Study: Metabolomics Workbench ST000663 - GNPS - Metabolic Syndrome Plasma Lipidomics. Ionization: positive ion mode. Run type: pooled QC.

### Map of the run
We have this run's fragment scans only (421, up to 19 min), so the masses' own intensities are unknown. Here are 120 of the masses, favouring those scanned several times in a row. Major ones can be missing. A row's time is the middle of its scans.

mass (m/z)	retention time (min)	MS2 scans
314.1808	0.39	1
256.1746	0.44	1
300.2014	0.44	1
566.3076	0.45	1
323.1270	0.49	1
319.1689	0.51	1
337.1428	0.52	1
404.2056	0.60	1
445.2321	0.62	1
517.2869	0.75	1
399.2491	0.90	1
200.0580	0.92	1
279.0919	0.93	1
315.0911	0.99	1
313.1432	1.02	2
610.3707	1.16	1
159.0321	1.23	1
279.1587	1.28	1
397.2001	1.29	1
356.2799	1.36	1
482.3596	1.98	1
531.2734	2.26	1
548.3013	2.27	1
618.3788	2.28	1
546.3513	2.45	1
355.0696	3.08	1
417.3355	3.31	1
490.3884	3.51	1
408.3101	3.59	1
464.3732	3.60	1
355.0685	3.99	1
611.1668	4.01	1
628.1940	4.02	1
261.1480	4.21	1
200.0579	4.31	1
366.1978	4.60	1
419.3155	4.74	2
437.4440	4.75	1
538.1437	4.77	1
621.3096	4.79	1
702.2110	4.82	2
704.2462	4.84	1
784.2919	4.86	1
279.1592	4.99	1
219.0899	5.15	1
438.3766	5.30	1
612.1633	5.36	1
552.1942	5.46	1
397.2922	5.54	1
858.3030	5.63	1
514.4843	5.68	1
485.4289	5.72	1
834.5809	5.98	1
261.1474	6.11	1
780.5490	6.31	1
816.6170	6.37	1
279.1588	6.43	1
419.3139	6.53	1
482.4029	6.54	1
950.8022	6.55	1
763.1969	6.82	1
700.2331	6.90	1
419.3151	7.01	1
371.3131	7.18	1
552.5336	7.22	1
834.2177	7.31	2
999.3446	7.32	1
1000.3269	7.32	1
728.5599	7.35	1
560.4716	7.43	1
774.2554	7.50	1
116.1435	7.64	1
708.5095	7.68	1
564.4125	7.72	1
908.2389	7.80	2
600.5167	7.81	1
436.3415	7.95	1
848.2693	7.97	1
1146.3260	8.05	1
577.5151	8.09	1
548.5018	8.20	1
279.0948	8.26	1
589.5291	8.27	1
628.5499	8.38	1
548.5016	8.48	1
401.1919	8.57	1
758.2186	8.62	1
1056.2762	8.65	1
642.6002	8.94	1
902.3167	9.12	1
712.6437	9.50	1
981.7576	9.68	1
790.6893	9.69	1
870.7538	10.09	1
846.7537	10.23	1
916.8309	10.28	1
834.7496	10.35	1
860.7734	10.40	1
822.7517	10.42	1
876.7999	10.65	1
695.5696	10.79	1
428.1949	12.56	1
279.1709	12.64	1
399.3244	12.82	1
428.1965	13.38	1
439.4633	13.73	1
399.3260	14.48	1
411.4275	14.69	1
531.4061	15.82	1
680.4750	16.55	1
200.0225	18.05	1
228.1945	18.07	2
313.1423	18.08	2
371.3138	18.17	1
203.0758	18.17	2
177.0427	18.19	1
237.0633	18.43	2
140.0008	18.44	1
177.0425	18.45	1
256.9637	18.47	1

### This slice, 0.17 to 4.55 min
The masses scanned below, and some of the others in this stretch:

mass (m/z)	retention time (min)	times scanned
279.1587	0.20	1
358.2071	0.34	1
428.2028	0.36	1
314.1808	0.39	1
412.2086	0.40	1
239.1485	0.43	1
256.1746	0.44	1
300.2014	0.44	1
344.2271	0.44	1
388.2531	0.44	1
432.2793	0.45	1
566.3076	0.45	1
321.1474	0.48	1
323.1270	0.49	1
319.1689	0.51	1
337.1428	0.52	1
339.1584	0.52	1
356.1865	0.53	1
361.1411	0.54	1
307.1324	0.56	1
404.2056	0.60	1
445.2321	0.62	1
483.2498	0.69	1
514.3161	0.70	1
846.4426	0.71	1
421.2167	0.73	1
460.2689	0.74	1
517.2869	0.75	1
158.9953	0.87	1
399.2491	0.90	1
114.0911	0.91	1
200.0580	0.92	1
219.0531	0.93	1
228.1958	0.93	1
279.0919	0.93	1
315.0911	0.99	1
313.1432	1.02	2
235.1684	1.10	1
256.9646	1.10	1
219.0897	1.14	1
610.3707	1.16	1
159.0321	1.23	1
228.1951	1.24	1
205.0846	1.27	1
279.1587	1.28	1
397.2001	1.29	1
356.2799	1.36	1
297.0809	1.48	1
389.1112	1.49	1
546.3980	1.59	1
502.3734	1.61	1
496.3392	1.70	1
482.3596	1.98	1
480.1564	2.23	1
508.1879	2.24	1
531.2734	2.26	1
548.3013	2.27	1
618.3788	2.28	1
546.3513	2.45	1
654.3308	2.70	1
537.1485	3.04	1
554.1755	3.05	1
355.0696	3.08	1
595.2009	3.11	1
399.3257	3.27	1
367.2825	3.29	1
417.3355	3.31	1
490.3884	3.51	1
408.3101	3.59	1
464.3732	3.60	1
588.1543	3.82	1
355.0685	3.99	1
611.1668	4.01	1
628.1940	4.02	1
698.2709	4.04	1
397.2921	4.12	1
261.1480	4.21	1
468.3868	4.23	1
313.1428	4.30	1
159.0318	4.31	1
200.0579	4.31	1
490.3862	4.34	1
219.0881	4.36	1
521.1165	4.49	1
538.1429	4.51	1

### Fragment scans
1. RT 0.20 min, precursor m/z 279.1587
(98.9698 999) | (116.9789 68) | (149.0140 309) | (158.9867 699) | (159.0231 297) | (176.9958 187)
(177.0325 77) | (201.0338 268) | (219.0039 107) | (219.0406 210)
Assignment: Probably not a sample metabolite as such: calcium adduct ion, CaC10H27N2O4+. A better scan would help confirm this.

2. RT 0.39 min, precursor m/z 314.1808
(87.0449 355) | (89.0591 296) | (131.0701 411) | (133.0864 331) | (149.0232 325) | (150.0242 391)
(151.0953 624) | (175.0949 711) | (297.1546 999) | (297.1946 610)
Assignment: Neutral losses: NH3 to 297.1546. Small ions: 133.0864 C6H13O3+, 89.0591 C4H9O2+, 87.0449 C4H7O2+.

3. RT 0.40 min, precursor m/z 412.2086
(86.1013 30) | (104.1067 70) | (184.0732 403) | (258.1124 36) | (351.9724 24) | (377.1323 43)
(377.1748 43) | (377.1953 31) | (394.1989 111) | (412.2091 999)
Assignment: Ion C17H35NO8P+, likely [M+H]+ of C17H34NO8P; structure open.
Peak formulas, by exact mass: 412.2091 precursor | 394.1989 C17H33NO7P+ (H2O lost) | 377.1748 C17H30O7P+ (H2O + NH3 lost) | 184.0732 C5H15NO4P+ | 104.1067 C5H14NO+

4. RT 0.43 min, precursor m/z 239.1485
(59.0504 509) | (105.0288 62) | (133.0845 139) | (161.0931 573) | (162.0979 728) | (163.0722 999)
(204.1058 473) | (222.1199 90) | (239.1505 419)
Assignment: Ion formula probably C10H23O6+. This spectrum alone may not be enough to confirm it.

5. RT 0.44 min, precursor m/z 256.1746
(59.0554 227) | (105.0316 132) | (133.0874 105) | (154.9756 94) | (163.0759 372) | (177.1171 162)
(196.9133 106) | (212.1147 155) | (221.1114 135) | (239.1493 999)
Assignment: Neutral losses: NH3 to 239.1493.

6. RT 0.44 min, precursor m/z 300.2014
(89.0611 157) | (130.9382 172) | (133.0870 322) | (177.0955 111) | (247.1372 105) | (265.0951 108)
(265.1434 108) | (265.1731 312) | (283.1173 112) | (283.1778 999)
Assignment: Composition C12H30NO7+; not identified further. A better scan would help confirm this.

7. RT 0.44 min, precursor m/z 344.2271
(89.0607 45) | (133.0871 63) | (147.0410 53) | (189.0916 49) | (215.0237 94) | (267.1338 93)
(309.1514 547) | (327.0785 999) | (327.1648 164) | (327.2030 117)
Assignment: Composition C14H34NO8+; not identified further. Some main peaks are unassigned, so the spectrum may be mixed.

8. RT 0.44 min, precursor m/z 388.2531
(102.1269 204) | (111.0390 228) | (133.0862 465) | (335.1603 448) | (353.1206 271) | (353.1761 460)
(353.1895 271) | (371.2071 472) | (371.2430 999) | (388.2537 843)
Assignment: Composition C16H38NO9+; not identified further. A better scan would help confirm this. Some main peaks are unassigned, so the spectrum may be mixed.

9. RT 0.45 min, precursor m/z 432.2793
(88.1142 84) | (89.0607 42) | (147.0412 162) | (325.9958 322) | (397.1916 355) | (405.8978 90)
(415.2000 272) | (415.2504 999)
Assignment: Ion formula probably C18H42NO10+. A better scan would help confirm this.

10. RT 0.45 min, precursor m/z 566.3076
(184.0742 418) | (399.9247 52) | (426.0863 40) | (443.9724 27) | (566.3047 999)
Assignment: Formula candidates: C26H49NO10P+ 0.12.

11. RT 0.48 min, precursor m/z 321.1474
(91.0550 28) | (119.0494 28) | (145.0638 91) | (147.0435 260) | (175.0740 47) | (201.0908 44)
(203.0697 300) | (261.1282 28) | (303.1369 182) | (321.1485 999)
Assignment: Ion C21H21O3+, likely [M+H]+ of C21H20O3; structure open.
Peak formulas, by exact mass: 321.1485 precursor | 303.1369 C21H19O2+ (H2O lost) | 261.1282 C19H17O+ (C2H4O2 lost) | 203.0697 C12H11O3+ | 201.0908 C13H13O2+ | 147.0435 C9H7O2+ | 119.0494 C8H7O+ | 91.0550 C7H7+

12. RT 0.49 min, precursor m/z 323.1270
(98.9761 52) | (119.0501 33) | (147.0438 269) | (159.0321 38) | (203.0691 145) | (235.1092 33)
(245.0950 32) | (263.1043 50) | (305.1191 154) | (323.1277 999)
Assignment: Ion C20H19O4+, likely [M+H]+ of C20H18O4; structure open. A better scan would help confirm this.
Peak formulas, by exact mass: 323.1277 precursor | 305.1191 C20H17O3+ (H2O lost) | 147.0438 C9H7O2+ | 119.0501 C8H7O+

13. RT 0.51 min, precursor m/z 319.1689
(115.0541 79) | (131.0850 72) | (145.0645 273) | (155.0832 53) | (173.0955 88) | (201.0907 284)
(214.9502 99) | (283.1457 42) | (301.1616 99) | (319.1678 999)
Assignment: Ion formula probably C22H23O2+.
Peak formulas, by exact mass: 319.1678 precursor | 201.0907 C13H13O2+ | 173.0955 C12H13O+ | 145.0645 C10H9O+ | 131.0850 C10H11+ | 115.0541 C9H7+
Chance of each structure for C22H22O2 [M+H]+: 1,4-bis(2,3-dihydro-1H-inden-5-yl)butane-1,4-dione, O=C(CCC(=O)c1ccc2c(c1)CCC2)c1ccc2c(c1)CCC2, p=0.37 | not listed, p=0.63

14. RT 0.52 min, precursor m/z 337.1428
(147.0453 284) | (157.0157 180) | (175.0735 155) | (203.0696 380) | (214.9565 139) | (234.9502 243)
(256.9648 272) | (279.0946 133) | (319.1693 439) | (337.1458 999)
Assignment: Ion formula probably C21H21O4+.

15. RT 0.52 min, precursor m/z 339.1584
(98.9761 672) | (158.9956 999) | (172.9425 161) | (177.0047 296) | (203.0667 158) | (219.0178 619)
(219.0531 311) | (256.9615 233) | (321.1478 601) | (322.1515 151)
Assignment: Ion formula probably C21H23O4+. This ion alone may not settle the call. Some main peaks are unassigned, so the spectrum may be mixed.

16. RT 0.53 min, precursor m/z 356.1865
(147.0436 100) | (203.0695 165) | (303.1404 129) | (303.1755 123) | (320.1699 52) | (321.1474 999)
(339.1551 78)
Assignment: Probably not a sample metabolite as such: calcium adduct ion, CaC17H32O5+.

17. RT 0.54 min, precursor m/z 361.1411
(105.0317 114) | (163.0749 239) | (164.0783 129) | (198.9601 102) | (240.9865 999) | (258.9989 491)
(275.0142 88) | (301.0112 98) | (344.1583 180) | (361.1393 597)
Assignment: Ion formula probably C21H22NaO4+. This ion alone may not settle the call. Some main peaks are unassigned, so the spectrum may be mixed.

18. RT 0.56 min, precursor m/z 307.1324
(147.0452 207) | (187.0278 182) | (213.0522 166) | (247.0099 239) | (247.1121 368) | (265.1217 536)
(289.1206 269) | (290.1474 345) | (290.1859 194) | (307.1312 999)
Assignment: Neutral losses: C2H2O to 265.1217, C2H4O2 to 247.1121.

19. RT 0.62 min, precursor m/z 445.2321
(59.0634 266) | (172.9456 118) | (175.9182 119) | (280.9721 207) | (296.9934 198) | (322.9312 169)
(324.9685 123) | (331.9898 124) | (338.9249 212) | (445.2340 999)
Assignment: Composition C24H33N2O6+; not identified further. This ion alone may not settle the call. Some main peaks are unassigned, so the spectrum may be mixed.

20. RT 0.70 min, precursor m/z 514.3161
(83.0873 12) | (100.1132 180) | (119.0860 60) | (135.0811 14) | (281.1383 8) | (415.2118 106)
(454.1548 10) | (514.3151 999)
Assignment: Small ions: 135.0811 C9H11O+, 119.0860 C9H11+.

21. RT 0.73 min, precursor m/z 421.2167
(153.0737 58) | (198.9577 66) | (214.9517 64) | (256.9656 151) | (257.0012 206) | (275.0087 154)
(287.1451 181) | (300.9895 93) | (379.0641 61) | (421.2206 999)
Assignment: No annotation.

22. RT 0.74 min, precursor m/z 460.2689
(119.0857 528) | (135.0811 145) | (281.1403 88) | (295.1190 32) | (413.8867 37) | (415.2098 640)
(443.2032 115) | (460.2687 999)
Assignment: Ion formula probably C26H38NO6+.
Peak formulas, by exact mass: 460.2687 precursor | 415.2098 C24H31O6+ (C2H7N lost) | 295.1190 C15H19O6+ | 281.1403 C18H19NO2+• | 135.0811 C9H11O+ | 119.0857 C9H11+

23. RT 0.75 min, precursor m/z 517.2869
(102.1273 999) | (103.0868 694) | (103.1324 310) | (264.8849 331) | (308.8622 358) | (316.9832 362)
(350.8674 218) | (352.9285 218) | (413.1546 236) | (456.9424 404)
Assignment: Small ions: 103.0868 C4H11N2O+, 102.1273 C6H16N+.

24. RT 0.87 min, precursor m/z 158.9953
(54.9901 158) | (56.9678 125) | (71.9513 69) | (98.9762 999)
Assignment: Reads as inorganic or metal-containing ion.

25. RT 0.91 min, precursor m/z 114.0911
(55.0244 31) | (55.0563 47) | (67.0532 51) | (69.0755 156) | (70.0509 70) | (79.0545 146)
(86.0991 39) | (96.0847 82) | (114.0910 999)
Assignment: Neutral losses: H2O + NH3 to 79.0545.

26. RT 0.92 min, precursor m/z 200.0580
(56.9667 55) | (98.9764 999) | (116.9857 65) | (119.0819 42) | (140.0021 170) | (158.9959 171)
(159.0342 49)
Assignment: Probably not a sample metabolite as such: calcium adduct ion, CaC7H14NO3+.

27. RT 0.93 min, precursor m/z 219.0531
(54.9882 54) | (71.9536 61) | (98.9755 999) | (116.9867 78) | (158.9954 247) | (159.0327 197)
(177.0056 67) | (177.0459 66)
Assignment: Reads as metal adduct ion.

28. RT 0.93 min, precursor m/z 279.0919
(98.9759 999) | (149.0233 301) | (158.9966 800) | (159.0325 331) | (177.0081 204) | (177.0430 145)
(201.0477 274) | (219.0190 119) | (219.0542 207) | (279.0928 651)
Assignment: Composition C18H16OP+; not identified further. Some main peaks are unassigned, so the spectrum may be mixed.

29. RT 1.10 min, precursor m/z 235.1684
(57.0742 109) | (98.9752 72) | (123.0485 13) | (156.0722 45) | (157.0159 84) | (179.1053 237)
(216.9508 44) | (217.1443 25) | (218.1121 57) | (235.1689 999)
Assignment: Ion C15H23O2+, likely [M+H]+ of C15H22O2; structure open.

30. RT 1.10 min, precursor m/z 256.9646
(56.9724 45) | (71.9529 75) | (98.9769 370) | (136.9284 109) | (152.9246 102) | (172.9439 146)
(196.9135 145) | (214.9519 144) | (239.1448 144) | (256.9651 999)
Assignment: Reads as inorganic or metal-containing ion.

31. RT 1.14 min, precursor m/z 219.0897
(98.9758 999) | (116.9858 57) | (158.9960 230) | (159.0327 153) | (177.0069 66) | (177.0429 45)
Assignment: Reads as metal adduct ion.

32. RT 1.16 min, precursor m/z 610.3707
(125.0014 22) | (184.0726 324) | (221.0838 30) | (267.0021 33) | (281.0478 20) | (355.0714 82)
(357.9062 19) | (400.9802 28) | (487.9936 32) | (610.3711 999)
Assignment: Ion C29H57NO10P+, likely [M+H]+ of C29H56NO10P; structure open. Class: Glycerophospholipids. A better scan would help confirm this.
Peak formulas, by exact mass: 610.3711 precursor | 184.0726 C5H15NO4P+

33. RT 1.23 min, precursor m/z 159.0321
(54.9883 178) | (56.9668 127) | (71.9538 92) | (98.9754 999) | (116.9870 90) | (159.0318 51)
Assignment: Reads as inorganic or metal-containing ion.

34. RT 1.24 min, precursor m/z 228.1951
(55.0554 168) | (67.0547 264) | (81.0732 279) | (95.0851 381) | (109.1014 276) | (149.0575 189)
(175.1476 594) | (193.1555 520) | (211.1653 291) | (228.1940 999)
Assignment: Small ions: 109.1014 C8H13+, 95.0851 C7H11+, 67.0547 C5H7+.

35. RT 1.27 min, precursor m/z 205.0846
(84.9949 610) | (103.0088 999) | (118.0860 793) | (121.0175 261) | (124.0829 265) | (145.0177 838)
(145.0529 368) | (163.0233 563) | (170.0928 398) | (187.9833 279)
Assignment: Ion formula probably C12H13O3+. A better scan would help confirm this. Some main peaks are unassigned, so the spectrum may be mixed.

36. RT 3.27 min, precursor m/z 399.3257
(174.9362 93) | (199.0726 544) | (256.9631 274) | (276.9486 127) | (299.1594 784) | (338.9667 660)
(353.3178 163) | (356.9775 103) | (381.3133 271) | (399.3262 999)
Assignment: Ion formula probably C27H43O2+. This ion alone may not settle the call.

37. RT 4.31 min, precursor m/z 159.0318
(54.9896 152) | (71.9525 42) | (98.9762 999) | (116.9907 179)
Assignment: Reads as inorganic or metal-containing ion.

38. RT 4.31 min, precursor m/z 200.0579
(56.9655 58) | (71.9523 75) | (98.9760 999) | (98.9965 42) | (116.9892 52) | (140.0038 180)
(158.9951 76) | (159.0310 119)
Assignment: Probably not a sample metabolite as such: calcium adduct ion, CaC7H14NO3+.

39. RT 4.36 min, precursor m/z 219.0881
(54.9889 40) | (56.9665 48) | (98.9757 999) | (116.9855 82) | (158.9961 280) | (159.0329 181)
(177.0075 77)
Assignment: Reads as metal adduct ion.

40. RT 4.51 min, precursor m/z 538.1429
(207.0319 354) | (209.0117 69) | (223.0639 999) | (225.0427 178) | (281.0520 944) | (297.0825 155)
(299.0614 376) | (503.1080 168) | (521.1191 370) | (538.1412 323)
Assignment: Neutral losses: NH3 to 521.1191, H2O + NH3 to 503.1080.

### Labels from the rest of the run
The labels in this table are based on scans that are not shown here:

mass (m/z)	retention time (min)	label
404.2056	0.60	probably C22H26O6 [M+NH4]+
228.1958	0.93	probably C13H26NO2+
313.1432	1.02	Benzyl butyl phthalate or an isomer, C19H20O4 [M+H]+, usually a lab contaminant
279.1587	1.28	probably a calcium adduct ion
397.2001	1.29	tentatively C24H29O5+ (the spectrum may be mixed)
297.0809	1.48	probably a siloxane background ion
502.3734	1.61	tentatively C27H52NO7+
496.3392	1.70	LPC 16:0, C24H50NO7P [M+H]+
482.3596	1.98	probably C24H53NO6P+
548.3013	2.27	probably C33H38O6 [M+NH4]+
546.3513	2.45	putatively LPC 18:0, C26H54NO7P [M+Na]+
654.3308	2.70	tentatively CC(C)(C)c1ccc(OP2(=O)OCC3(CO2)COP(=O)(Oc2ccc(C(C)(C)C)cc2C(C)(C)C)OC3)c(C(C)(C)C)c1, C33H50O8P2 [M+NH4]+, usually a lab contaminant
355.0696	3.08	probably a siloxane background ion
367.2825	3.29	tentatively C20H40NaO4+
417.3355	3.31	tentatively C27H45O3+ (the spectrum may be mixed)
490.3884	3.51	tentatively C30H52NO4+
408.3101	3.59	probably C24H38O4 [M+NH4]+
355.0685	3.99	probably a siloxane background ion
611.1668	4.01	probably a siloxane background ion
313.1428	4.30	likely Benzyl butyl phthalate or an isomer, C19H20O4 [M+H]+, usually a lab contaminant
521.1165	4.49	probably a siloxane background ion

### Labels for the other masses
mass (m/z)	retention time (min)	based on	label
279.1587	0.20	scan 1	probably a calcium adduct ion
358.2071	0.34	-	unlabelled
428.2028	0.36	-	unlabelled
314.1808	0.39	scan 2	unlabelled
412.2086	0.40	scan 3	probably C17H34NO8P [M+H]+
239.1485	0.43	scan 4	tentatively C10H23O6+
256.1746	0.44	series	probably a PEG-type polymer or detergent, in a series with steps of C2H4O
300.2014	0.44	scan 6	probably C12H30NO7+, in a PEG-type series, so probably a contaminant
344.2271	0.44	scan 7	probably C14H34NO8+ (the spectrum may be mixed), in a PEG-type series, so probably a contaminant
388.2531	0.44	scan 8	probably C16H38NO9+ (the spectrum may be mixed), in a PEG-type series, so probably a contaminant
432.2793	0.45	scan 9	tentatively C18H42NO10+, in a PEG-type series, so probably a contaminant
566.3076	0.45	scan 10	unlabelled
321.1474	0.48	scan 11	probably C21H20O3 [M+H]+
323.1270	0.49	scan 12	probably C20H18O4 [M+H]+
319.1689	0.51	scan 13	tentatively C22H23O2+
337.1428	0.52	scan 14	tentatively C21H21O4+
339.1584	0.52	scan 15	tentatively C21H23O4+ (the spectrum may be mixed)
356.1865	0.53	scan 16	probably a calcium adduct ion
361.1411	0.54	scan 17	tentatively C21H22NaO4+ (the spectrum may be mixed)
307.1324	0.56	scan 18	unlabelled
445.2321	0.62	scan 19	probably C24H33N2O6+ (the spectrum may be mixed)
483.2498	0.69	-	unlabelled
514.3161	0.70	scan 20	unlabelled
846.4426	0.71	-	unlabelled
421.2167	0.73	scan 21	unlabelled
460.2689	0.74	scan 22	tentatively C26H38NO6+
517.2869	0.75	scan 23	unlabelled
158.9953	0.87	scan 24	probably an inorganic or metal-containing ion
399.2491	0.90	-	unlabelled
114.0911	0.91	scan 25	unlabelled
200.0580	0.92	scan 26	probably a calcium adduct ion
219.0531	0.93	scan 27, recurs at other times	probably a metal adduct ion (perhaps background, or a peak's tail)
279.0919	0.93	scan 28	probably C18H16OP+ (the spectrum may be mixed)
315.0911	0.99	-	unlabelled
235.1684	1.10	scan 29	probably C15H22O2 [M+H]+
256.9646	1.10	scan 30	probably an inorganic or metal-containing ion
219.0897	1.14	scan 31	probably a metal adduct ion
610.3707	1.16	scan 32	probably C29H56NO10P [M+H]+
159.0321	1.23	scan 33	probably an inorganic or metal-containing ion
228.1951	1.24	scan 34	unlabelled
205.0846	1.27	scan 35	tentatively C12H13O3+ (the spectrum may be mixed)
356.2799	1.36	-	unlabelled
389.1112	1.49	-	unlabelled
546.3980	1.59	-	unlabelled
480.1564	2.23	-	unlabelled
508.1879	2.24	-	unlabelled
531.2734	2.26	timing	probably [M+H]+ of the molecule that gives 548.3013 (C33H38O6)
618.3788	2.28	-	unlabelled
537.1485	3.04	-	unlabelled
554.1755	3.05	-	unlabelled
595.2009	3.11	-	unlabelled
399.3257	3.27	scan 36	tentatively C27H43O2+
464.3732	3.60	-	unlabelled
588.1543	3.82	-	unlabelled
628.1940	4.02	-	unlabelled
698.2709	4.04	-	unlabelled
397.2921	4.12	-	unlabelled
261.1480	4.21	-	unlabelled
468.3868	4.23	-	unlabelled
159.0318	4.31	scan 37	probably an inorganic or metal-containing ion
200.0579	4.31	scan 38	probably a calcium adduct ion
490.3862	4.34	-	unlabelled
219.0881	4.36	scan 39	probably a metal adduct ion
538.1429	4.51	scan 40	unlabelled

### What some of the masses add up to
- At 2.27 min, 2 masses probably come from one molecule, C33H38O6: 548.3013 [M+NH4]+ and 531.2734 [M+H]+.